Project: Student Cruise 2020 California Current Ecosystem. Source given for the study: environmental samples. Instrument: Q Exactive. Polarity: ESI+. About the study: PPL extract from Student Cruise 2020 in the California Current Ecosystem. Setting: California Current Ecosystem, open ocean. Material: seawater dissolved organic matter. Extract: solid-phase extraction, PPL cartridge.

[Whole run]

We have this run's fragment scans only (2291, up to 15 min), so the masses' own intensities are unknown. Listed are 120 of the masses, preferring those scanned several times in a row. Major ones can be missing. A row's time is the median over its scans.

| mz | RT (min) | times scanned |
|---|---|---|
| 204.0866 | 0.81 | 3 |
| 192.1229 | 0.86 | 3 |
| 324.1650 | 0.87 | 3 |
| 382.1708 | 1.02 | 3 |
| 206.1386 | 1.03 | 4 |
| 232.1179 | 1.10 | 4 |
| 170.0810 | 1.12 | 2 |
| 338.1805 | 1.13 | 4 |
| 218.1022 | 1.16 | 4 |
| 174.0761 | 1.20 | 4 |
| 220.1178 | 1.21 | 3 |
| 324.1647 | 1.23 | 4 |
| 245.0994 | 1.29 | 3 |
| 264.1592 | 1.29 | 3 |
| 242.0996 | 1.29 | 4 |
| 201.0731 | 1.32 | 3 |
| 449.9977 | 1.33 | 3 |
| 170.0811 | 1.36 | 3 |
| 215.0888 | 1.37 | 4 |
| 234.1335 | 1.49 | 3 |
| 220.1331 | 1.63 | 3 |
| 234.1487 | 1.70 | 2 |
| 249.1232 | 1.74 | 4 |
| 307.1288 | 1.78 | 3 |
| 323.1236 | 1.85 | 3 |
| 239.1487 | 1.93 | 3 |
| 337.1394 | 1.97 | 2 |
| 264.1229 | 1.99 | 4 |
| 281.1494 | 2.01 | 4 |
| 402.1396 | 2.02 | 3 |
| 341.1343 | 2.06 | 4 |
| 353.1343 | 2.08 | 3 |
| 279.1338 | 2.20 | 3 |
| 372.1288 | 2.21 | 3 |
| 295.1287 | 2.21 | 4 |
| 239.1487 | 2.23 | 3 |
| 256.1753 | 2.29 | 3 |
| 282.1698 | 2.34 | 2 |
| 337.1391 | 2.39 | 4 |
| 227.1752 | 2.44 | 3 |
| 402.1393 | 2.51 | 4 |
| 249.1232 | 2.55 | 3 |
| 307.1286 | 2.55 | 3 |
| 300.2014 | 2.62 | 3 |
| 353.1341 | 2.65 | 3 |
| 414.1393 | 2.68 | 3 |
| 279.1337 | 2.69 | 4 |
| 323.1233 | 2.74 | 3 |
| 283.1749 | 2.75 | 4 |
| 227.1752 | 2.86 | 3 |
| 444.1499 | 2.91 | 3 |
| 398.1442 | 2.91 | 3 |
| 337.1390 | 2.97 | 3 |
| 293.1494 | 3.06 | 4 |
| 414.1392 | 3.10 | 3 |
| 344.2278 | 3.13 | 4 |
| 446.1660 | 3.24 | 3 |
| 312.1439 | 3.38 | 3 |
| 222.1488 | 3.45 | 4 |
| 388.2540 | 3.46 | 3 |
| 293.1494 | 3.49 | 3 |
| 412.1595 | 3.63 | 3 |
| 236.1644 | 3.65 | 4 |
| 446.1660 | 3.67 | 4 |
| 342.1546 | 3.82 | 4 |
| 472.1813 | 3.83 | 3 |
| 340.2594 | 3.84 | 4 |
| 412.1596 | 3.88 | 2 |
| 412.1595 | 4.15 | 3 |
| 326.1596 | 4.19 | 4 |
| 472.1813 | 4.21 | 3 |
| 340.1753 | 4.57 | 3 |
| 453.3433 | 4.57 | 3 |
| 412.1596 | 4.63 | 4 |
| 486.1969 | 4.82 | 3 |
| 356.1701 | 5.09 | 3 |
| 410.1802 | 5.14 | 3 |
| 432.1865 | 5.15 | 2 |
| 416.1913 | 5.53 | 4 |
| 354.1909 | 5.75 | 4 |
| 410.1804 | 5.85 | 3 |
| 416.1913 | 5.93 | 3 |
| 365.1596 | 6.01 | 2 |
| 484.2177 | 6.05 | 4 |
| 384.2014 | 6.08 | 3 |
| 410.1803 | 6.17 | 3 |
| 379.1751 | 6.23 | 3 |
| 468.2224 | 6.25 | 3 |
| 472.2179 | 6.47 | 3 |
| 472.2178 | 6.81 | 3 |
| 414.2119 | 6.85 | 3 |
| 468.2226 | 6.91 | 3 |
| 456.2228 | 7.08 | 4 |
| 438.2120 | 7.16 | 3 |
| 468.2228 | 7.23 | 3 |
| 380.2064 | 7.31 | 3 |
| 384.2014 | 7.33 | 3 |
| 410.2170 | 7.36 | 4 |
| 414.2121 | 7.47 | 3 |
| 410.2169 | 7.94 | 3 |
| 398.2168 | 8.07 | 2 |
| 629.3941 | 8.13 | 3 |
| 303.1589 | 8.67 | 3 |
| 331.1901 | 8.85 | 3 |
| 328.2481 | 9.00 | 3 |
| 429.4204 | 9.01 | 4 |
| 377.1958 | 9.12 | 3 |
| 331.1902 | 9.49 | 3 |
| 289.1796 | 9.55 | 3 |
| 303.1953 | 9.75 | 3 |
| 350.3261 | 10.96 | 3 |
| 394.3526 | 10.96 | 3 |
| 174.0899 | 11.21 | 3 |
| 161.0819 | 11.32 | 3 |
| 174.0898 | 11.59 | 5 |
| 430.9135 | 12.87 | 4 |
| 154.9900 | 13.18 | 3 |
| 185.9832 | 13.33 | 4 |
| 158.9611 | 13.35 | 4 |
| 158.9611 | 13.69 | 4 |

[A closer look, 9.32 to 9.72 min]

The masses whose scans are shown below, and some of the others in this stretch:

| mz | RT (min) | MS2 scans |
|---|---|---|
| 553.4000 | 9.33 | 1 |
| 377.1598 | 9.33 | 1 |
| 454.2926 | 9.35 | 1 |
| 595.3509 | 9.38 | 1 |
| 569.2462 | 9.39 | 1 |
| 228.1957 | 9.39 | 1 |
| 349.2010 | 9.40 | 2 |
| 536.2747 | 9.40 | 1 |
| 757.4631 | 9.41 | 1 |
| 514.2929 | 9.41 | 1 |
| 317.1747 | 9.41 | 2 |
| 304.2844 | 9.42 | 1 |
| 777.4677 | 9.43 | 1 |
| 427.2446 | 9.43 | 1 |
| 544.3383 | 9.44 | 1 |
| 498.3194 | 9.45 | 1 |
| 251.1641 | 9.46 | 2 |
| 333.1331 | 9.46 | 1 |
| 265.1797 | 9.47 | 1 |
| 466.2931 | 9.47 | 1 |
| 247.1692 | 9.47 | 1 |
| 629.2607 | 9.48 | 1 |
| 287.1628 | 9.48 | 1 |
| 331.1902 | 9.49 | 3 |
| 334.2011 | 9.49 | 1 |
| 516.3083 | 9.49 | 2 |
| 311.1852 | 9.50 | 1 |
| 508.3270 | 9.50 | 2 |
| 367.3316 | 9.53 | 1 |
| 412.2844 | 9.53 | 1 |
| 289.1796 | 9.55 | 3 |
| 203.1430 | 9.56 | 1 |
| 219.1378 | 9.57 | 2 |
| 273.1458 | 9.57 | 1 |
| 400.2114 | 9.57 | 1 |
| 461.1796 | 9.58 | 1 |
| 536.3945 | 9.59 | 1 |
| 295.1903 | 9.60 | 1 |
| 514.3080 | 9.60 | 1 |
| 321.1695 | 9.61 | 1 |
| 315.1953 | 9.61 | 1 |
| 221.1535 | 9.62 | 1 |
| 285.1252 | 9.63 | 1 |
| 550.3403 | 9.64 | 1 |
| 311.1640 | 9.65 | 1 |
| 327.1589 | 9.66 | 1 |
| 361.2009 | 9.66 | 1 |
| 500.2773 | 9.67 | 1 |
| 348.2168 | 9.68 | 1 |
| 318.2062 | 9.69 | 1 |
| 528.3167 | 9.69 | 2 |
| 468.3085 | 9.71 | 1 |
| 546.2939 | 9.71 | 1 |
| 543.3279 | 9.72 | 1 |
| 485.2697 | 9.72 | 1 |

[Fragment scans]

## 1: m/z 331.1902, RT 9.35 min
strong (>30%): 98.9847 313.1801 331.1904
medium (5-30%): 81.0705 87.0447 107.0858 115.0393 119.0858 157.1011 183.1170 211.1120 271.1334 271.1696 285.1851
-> Ion formula C20H27O4+; adduct and structure open. Confidence 0.99.
Annotated peaks: 331.1904 = C20H27O4+ precursor | 313.1801 = C20H25O3+ | 285.1851 = C19H25O2+ | 271.1696 = C18H23O2+ | 271.1334 = C17H19O3+ | 211.1120 = C15H15O+ | 183.1170 = C14H15+ | 157.1011 = C12H13+ | 119.0858 = C9H11+ | 115.0393 = C5H7O3+ | 107.0858 = C8H11+ | 87.0447 = C4H7O2+ | 81.0705 = C6H9+

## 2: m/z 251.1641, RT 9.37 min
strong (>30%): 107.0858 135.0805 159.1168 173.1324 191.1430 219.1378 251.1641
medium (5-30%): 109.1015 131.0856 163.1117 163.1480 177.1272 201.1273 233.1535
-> C15H23O3+; most likely C15H22O3 as [M+H]+. No structure assigned. Confidence 0.97.
Annotated peaks: 251.1641 = C15H23O3+ precursor | 233.1535 = C15H21O2+ | 219.1378 = C14H19O2+ | 201.1273 = C14H17O+ | 191.1430 = C13H19O+ | 177.1272 = C12H17O+ | 173.1324 = C13H17+ | 163.1480 = C12H19+ | 163.1117 = C11H15O+ | 159.1168 = C12H15+ | 135.0805 = C9H11O+ | 131.0856 = C10H11+ | 109.1015 = C8H13+ | 107.0858 = C8H11+

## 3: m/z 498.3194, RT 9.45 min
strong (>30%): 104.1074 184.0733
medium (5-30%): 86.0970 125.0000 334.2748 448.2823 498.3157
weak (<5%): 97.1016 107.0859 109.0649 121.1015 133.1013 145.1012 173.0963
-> A weak lead: LPC 15:0;O, C23H48NO8P, [M+H]+. Confidence 0.85.
Annotated peaks: 498.3157 = C23H49NO8P+ precursor | 448.2823 = C22H43NO6P+ | 334.2748 = C21H36NO2+ | 184.0733 = C5H15NO4P+ | 125.0000 = C2H6O4P+ | 109.0649 = C7H9O+ | 107.0859 = C8H11+ | 104.1074 = C5H14NO+ | 86.0970 = C5H12N+

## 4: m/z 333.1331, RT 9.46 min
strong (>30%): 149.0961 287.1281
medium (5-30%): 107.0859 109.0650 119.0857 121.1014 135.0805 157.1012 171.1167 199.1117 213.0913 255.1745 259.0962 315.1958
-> C18H21O6+; most likely C18H20O6 as [M+H]+. No structure assigned. Confidence 0.84.
Annotated peaks: 287.1281 = C17H19O4+ | 213.0913 = C14H13O2+ | 199.1117 = C14H15O+ | 171.1167 = C13H15+ | 157.1012 = C12H13+ | 149.0961 = C10H13O+ | 135.0805 = C9H11O+ | 121.1014 = C9H13+ | 119.0857 = C9H11+ | 109.0650 = C7H9O+ | 107.0859 = C8H11+

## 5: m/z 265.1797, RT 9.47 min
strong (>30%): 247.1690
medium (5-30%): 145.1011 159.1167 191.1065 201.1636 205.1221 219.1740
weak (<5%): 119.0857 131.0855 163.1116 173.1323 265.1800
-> C16H25O3+; most likely C16H24O3 as [M+H]+. No structure assigned. Confidence 0.90.
Annotated peaks: 265.1800 = C16H25O3+ precursor | 205.1221 = C13H17O2+ | 201.1636 = C15H21+ | 191.1065 = C12H15O2+ | 159.1167 = C12H15+ | 145.1011 = C11H13+ | 131.0855 = C10H11+ | 119.0857 = C9H11+

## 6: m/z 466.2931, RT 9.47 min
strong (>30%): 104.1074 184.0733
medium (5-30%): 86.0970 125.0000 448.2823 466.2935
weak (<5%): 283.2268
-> Level 3: LPC 14:1 | C22H44NO7P | [M+H]+.
Annotated peaks: 466.2935 = C22H45NO7P+ precursor | 448.2823 = C22H43NO6P+ | 184.0733 = C5H15NO4P+ | 125.0000 = C2H6O4P+ | 104.1074 = C5H14NO+ | 86.0970 = C5H12N+

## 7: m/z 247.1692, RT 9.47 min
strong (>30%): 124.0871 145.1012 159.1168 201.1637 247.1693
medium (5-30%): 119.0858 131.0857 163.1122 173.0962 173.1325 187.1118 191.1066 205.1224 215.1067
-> Comes out with scan 5, and the two masses fit one molecule, C16H24O3, as [M+H]+ there and [M+H-H2O]+ here. That would make the ion C16H23O2+.
Annotated peaks: 247.1693 = C16H23O2+ precursor | 205.1224 = C13H17O2+ | 201.1637 = C15H21+ | 191.1066 = C12H15O2+ | 187.1118 = C13H15O+ | 173.1325 = C13H17+ | 173.0962 = C12H13O+ | 163.1122 = C11H15O+ | 159.1168 = C12H15+ | 145.1012 = C11H13+ | 131.0857 = C10H11+ | 119.0858 = C9H11+

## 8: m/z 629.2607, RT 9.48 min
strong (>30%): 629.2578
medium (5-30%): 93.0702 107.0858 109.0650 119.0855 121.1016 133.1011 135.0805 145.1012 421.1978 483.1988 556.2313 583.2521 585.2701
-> Small ions: 145.1012 C11H13+, 135.0805 C9H11O+, 133.1011 C10H13+, 121.1016 C9H13+, 119.0855 C9H11+, 109.0650 C7H9O+, 107.0858 C8H11+, 93.0702 C7H9+. No confident formula. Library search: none.

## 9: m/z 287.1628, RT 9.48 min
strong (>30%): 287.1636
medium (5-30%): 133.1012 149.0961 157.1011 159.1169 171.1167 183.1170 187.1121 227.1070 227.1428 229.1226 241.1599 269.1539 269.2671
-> Elutes with scan 5, and together they fit one molecule, C16H24O3, as [M+H]+ there and [M+Na]+ here. From this scan alone: Ion formula C18H23O3+; adduct and structure open. Confidence 1.00.
Annotated peaks: 287.1636 = C18H23O3+ precursor | 269.1539 = C18H21O2+ | 241.1599 = C17H21O+ | 229.1226 = C15H17O2+ | 227.1428 = C16H19O+ | 227.1070 = C15H15O2+ | 187.1121 = C13H15O+ | 183.1170 = C14H15+ | 171.1167 = C13H15+ | 159.1169 = C12H15+ | 157.1011 = C12H13+ | 149.0961 = C10H13O+ | 133.1012 = C10H13+

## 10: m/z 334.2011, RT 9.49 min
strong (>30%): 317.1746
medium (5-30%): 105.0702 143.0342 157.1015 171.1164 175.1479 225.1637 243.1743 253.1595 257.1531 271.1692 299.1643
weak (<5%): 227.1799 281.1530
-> C19H28NO4+; most likely C19H24O4 as [M+NH4]+. No structure assigned.

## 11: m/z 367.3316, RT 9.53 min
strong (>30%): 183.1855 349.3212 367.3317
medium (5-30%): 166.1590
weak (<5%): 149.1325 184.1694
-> [M+H]+ of C22H42N2O2, probably 1,13-diazacyclotetracosane-2,14-dione, O=C1CCCCCCCCCCNC(=O)CCCCCCCCCCN1. Confidence 0.77.
Annotated peaks: 367.3317 = C22H43N2O2+ precursor | 184.1694 = C11H22NO+ | 183.1855 = C11H23N2+ | 166.1590 = C11H20N+ | 149.1325 = C11H17+
Possible structures for C22H42N2O2 [M+H]+ (probability): 1,13-diazacyclotetracosane-2,14-dione, O=C1CCCCCCCCCCNC(=O)CCCCCCCCCCN1: 77% | not listed: 23%

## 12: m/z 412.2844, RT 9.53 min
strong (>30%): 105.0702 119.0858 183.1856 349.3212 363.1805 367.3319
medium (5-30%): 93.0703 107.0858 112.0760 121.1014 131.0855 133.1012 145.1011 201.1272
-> Best ion formula, uncertain: C26H38NO3+. This scan alone may not settle the call. Confidence 0.71.
Annotated peaks: 201.1272 = C14H17O+ | 145.1011 = C11H13+ | 133.1012 = C10H13+ | 131.0855 = C10H11+ | 121.1014 = C9H13+ | 119.0858 = C9H11+ | 112.0760 = C6H10NO+ | 107.0858 = C8H11+ | 105.0702 = C8H9+ | 93.0703 = C7H9+

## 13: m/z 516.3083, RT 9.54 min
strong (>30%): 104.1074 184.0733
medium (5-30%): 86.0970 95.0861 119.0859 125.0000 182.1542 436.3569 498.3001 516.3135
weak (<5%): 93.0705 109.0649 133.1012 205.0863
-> [M+H]+ of LPC 18:4, C26H46NO7P (rule-based lipid annotation).
Annotated peaks: 516.3135 = C26H47NO7P+ precursor | 498.3001 = C26H45NO6P+ | 205.0863 = C12H13O3+ | 184.0733 = C5H15NO4P+ | 182.1542 = C11H20NO+ | 133.1012 = C10H13+ | 125.0000 = C2H6O4P+ | 119.0859 = C9H11+ | 109.0649 = C7H9O+ | 104.1074 = C5H14NO+ | 95.0861 = C7H11+ | 93.0705 = C7H9+ | 86.0970 = C5H12N+

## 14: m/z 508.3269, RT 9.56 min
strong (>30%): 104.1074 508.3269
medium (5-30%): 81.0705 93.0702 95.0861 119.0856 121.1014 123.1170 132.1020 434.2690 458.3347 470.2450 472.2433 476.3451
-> Best ion formula, uncertain: C28H46NO7+. This scan alone may not settle the call. Confidence 0.75.
Annotated peaks: 508.3269 = C28H46NO7+ precursor | 132.1020 = C6H14NO2+ | 123.1170 = C9H15+ | 121.1014 = C9H13+ | 119.0856 = C9H11+ | 104.1074 = C5H14NO+ | 95.0861 = C7H11+ | 93.0702 = C7H9+ | 81.0705 = C6H9+

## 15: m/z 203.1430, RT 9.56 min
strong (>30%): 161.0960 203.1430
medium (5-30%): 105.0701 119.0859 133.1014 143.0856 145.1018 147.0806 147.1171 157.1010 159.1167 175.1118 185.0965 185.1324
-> Ion formula C14H19O+; adduct and structure open. Confidence 1.00.
Annotated peaks: 203.1430 = C14H19O+ precursor | 185.1324 = C14H17+ | 175.1118 = C12H15O+ | 161.0960 = C11H13O+ | 159.1167 = C12H15+ | 157.1010 = C12H13+ | 147.1171 = C11H15+ | 147.0806 = C10H11O+ | 145.1018 = C11H13+ | 143.0856 = C11H11+ | 133.1014 = C10H13+ | 119.0859 = C9H11+ | 105.0701 = C8H9+

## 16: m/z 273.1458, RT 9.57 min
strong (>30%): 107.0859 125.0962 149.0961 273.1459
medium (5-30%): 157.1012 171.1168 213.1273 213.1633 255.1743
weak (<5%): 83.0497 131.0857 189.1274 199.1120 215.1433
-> C15H22NaO3+; most likely C15H22O3 as [M+Na]+. No structure assigned. This ion alone may not settle the call. Confidence 0.89.
Annotated peaks: 273.1459 = C15H22NaO3+ precursor | 215.1433 = C15H19O+ | 213.1273 = C15H17O+ | 199.1120 = C14H15O+ | 189.1274 = C13H17O+ | 171.1168 = C13H15+ | 157.1012 = C12H13+ | 149.0961 = C10H13O+ | 131.0857 = C10H11+ | 125.0962 = C8H13O+ | 107.0859 = C8H11+ | 83.0497 = C5H7O+

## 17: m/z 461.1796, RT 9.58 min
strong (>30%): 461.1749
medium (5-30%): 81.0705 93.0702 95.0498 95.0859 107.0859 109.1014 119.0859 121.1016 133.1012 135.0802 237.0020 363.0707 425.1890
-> Small ions: 133.1012 C10H13+, 121.1016 C9H13+, 119.0859 C9H11+, 109.1014 C8H13+, 107.0859 C8H11+, 95.0859 C7H11+, 95.0498 C6H7O+, 93.0702 C7H9+, 81.0705 C6H9+. No confident formula. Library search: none.

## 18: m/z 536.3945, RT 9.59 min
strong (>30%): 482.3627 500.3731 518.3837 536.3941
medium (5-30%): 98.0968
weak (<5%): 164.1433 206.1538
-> Ion formula C31H54NO6+; adduct and structure open.

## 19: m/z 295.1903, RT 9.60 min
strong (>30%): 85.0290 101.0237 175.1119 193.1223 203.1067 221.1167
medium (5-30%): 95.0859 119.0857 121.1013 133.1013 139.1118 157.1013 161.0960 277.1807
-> Ion formula C17H27O4+; adduct and structure open. This scan alone may not settle the call. Confidence 0.97.
Annotated peaks: 277.1807 = C17H25O3+ | 193.1223 = C12H17O2+ | 175.1119 = C12H15O+ | 161.0960 = C11H13O+ | 157.1013 = C12H13+ | 139.1118 = C9H15O+ | 133.1013 = C10H13+ | 121.1013 = C9H13+ | 119.0857 = C9H11+ | 101.0237 = C4H5O3+ | 95.0859 = C7H11+ | 85.0290 = C4H5O2+

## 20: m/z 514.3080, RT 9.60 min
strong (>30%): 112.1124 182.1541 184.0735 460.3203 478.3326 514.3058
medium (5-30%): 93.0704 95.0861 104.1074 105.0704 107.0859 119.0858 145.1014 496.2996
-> Precursor loses H2O to 496.2996, HCl to 478.3326. Small ions: 145.1014 C11H13+, 119.0858 C9H11+, 112.1124 C7H14N+, 107.0859 C8H11+, 105.0704 C8H9+, 104.1074 C5H14NO+, 95.0861 C7H11+, 93.0704 C7H9+. Commonly read as 104.1074 (choline), though other structures fit. No confident formula. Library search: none.

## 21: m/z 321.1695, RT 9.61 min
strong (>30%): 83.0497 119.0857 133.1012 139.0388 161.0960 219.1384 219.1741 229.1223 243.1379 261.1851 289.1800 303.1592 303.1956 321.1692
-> C18H25O5+; most likely C18H24O5 as [M+H]+. No structure assigned. Confidence 0.81.
Annotated peaks: 321.1692 = C18H25O5+ precursor | 303.1592 = C18H23O4+ | 243.1379 = C16H19O2+ | 229.1223 = C15H17O2+ | 219.1741 = C15H23O+ | 219.1384 = C14H19O2+ | 161.0960 = C11H13O+ | 139.0388 = C7H7O3+ | 133.1012 = C10H13+ | 119.0857 = C9H11+ | 83.0497 = C5H7O+

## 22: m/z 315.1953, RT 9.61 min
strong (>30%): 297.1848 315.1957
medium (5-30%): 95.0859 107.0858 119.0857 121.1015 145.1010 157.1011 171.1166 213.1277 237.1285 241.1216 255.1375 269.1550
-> Ion formula C20H27O3+; adduct and structure open. Confidence 1.00.
Annotated peaks: 315.1957 = C20H27O3+ precursor | 297.1848 = C20H25O2+ | 269.1550 = C18H21O2+ | 237.1285 = C17H17O+ | 213.1277 = C15H17O+ | 171.1166 = C13H15+ | 157.1011 = C12H13+ | 145.1010 = C11H13+ | 121.1015 = C9H13+ | 119.0857 = C9H11+ | 107.0858 = C8H11+ | 95.0859 = C7H11+

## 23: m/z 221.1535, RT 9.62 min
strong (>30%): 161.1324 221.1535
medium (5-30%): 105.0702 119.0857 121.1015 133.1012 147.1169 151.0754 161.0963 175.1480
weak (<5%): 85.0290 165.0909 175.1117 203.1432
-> Ion formula C14H21O2+; adduct and structure open. Confidence 1.00.
Annotated peaks: 221.1535 = C14H21O2+ precursor | 203.1432 = C14H19O+ | 175.1480 = C13H19+ | 175.1117 = C12H15O+ | 165.0909 = C10H13O2+ | 161.1324 = C12H17+ | 161.0963 = C11H13O+ | 151.0754 = C9H11O2+ | 147.1169 = C11H15+ | 133.1012 = C10H13+ | 121.1015 = C9H13+ | 119.0857 = C9H11+ | 105.0702 = C8H9+ | 85.0290 = C4H5O2+

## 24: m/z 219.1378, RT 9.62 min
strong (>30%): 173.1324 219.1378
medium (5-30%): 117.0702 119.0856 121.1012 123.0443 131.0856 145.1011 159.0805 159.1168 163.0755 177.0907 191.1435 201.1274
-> Ion formula C14H19O2+; adduct and structure open. Confidence 1.00.
Annotated peaks: 219.1378 = C14H19O2+ precursor | 201.1274 = C14H17O+ | 191.1435 = C13H19O+ | 177.0907 = C11H13O2+ | 173.1324 = C13H17+ | 163.0755 = C10H11O2+ | 159.1168 = C12H15+ | 159.0805 = C11H11O+ | 145.1011 = C11H13+ | 131.0856 = C10H11+ | 123.0443 = C7H7O2+ | 121.1012 = C9H13+ | 119.0856 = C9H11+ | 117.0702 = C9H9+

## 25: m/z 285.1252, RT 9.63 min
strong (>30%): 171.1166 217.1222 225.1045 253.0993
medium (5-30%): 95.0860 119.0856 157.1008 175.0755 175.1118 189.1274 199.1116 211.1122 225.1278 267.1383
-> Best ion formula, uncertain: C15H22ClO3+. Confidence 0.64.
Annotated peaks: 253.0993 = C14H18ClO2+ | 225.1045 = C13H18ClO+ | 217.1222 = C14H17O2+ | 199.1116 = C14H15O+ | 189.1274 = C13H17O+ | 175.1118 = C12H15O+ | 171.1166 = C13H15+ | 157.1008 = C12H13+ | 119.0856 = C9H11+ | 95.0860 = C7H11+

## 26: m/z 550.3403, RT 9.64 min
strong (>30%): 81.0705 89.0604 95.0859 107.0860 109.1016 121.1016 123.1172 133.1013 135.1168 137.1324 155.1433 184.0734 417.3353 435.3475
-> Small ions: 155.1433 C10H19O+, 137.1324 C10H17+, 135.1168 C10H15+, 133.1013 C10H13+, 123.1172 C9H15+, 121.1016 C9H13+, 109.1016 C8H13+, 107.0860 C8H11+, 95.0859 C7H11+, 89.0604 C4H9O2+, 81.0705 C6H9+. Commonly read as 89.0604 (polyethylene glycol unit), though other structures fit. No confident formula. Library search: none.

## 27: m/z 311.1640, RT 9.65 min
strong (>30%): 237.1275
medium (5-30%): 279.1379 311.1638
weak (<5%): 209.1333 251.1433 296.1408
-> Ion formula C20H23O3+; adduct and structure open. Confidence 1.00.
Annotated peaks: 311.1638 = C20H23O3+ precursor | 279.1379 = C19H19O2+ | 251.1433 = C18H19O+ | 237.1275 = C17H17O+

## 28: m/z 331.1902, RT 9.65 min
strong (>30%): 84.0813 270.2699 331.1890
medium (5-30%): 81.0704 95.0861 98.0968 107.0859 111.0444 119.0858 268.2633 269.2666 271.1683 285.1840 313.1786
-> Small ions: 119.0858 C9H11+, 111.0444 C6H7O2+, 107.0859 C8H11+, 98.0968 C6H12N+, 95.0861 C7H11+, 84.0813 C5H10N+, 81.0704 C6H9+. Commonly read as 84.0813 (lysine or pipecolate immonium), though other structures fit. No confident formula. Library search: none.

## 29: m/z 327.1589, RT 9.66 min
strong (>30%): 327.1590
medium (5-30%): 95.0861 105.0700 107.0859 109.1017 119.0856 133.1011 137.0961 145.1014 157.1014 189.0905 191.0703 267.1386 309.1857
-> Ion formula C20H23O4+; adduct and structure open. Confidence 0.99.
Annotated peaks: 327.1590 = C20H23O4+ precursor | 267.1386 = C18H19O2+ | 191.0703 = C11H11O3+ | 157.1014 = C12H13+ | 145.1014 = C11H13+ | 137.0961 = C9H13O+ | 133.1011 = C10H13+ | 119.0856 = C9H11+ | 109.1017 = C8H13+ | 107.0859 = C8H11+ | 105.0700 = C8H9+ | 95.0861 = C7H11+

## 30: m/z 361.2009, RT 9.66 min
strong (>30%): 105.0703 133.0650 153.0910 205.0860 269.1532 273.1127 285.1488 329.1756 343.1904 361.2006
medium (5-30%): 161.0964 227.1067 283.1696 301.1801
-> Ion formula C21H29O5+; adduct and structure open. Confidence 1.00.
Annotated peaks: 361.2006 = C21H29O5+ precursor | 343.1904 = C21H27O4+ | 329.1756 = C20H25O4+ | 301.1801 = C19H25O3+ | 285.1488 = C18H21O3+ | 283.1696 = C19H23O2+ | 273.1127 = C16H17O4+ | 227.1067 = C15H15O2+ | 205.0860 = C12H13O3+ | 161.0964 = C11H13O+ | 153.0910 = C9H13O2+ | 133.0650 = C9H9O+ | 105.0703 = C8H9+

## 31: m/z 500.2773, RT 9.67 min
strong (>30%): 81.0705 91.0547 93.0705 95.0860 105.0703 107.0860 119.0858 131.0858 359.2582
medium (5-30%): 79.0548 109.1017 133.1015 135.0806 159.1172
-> Level 3: LPE 20:5 | C25H42NO7P | [M+H]+. Double-bond position and branching are not determined.
Annotated peaks: 359.2582 = C23H35O3+ | 159.1172 = C12H15+ | 135.0806 = C9H11O+ | 133.1015 = C10H13+ | 131.0858 = C10H11+ | 119.0858 = C9H11+ | 109.1017 = C8H13+ | 107.0860 = C8H11+ | 105.0703 = C8H9+ | 95.0860 = C7H11+ | 93.0705 = C7H9+ | 91.0547 = C7H7+ | 81.0705 = C6H9+ | 79.0548 = C6H7+

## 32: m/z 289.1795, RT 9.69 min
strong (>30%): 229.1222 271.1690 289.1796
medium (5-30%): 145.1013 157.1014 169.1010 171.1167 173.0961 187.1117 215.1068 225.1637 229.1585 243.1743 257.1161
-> Ion formula C18H25O3+; adduct and structure open. Confidence 0.98.
Annotated peaks: 289.1796 = C18H25O3+ precursor | 243.1743 = C17H23O+ | 229.1585 = C16H21O+ | 229.1222 = C15H17O2+ | 225.1637 = C17H21+ | 215.1068 = C14H15O2+ | 187.1117 = C13H15O+ | 173.0961 = C12H13O+ | 171.1167 = C13H15+ | 169.1010 = C13H13+ | 157.1014 = C12H13+ | 145.1013 = C11H13+

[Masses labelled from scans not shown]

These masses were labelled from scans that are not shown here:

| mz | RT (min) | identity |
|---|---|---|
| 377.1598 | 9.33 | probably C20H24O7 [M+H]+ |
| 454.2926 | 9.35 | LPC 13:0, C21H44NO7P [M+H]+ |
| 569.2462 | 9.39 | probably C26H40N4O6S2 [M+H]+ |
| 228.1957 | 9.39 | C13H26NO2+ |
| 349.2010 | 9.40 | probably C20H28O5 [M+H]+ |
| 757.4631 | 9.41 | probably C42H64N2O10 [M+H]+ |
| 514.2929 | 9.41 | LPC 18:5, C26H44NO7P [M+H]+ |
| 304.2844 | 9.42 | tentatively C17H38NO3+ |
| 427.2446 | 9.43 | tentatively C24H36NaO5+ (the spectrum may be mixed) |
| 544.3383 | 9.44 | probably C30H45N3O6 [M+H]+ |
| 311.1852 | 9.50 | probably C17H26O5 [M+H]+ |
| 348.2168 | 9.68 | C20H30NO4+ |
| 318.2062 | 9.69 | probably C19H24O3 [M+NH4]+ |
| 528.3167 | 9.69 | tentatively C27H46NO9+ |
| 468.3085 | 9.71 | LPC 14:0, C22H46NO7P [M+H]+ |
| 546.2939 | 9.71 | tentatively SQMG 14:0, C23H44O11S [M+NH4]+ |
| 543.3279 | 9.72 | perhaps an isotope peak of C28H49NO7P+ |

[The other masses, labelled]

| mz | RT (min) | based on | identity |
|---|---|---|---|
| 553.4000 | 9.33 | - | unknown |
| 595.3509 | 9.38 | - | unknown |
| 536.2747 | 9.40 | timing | probably [M+Na]+ of the molecule that gives 514.2929 (LPC 18:5) |
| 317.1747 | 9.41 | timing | probably [M+H]+ of the molecule that gives 334.2011 (C19H24O4) |
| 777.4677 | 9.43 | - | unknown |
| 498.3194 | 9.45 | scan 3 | tentatively LPC 15:0;O, C23H48NO8P [M+H]+ |
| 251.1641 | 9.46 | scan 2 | probably C15H22O3 [M+H]+ |
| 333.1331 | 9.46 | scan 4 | probably C18H20O6 [M+H]+ |
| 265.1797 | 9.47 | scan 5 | probably C16H24O3 [M+H]+ |
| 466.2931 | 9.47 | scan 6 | LPC 14:1, C22H44NO7P [M+H]+ |
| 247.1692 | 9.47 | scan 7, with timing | probably [M+H-H2O]+ of the molecule that gives 265.1797 (C16H24O3) |
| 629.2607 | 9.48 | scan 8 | unknown |
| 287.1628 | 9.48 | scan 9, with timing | C18H23O3+, though it may just be [M+Na]+ of the molecule that gives 265.1797 (C16H24O3) |
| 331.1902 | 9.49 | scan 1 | C20H27O4+ |
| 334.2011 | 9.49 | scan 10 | probably C19H24O4 [M+NH4]+ |
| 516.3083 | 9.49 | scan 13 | LPC 18:4, C26H46NO7P [M+H]+ |
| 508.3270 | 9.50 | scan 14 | tentatively C28H46NO7+ |
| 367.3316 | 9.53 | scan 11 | likely 1,13-diazacyclotetracosane-2,14-dione, C22H42N2O2 [M+H]+, usually a lab contaminant |
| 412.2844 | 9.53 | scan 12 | tentatively C26H38NO3+ |
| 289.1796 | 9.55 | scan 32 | C18H25O3+ |
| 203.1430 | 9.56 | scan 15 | C14H19O+ |
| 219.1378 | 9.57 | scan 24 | C14H19O2+ |
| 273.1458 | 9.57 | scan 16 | probably C15H22O3 [M+Na]+ |
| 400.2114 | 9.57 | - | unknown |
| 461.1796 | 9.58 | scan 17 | unknown |
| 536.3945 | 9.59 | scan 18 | probably C31H54NO6+ |
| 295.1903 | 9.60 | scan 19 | probably C17H27O4+ |
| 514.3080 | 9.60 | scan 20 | unknown |
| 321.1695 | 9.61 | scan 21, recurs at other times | probably C18H24O5 [M+H]+ (perhaps background, or a peak's tail) |
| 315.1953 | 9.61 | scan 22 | C20H27O3+ |
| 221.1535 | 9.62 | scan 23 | C14H21O2+ |
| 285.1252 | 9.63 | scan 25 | tentatively C15H22ClO3+ |
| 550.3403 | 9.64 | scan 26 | unknown |
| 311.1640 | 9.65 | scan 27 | C20H23O3+ |
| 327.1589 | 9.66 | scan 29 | C20H23O4+ |
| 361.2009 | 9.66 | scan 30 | C21H29O5+ |
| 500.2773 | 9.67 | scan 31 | LPE 20:5, C25H42NO7P [M+H]+ |
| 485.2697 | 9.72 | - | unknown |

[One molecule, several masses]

- At 9.41 min, 2 masses probably come from one molecule, LPC 18:5 (C26H44NO7P): 514.2929 [M+H]+ and 536.2747 [M+Na]+.
- At 9.47 min, 2 masses probably come from one molecule, C16H24O3: 265.1797 [M+H]+ and 247.1692 [M+H-H2O]+.
- At 9.49 min, 2 masses probably come from one molecule, C19H24O4: 334.2011 [M+NH4]+ and 317.1747 [M+H]+.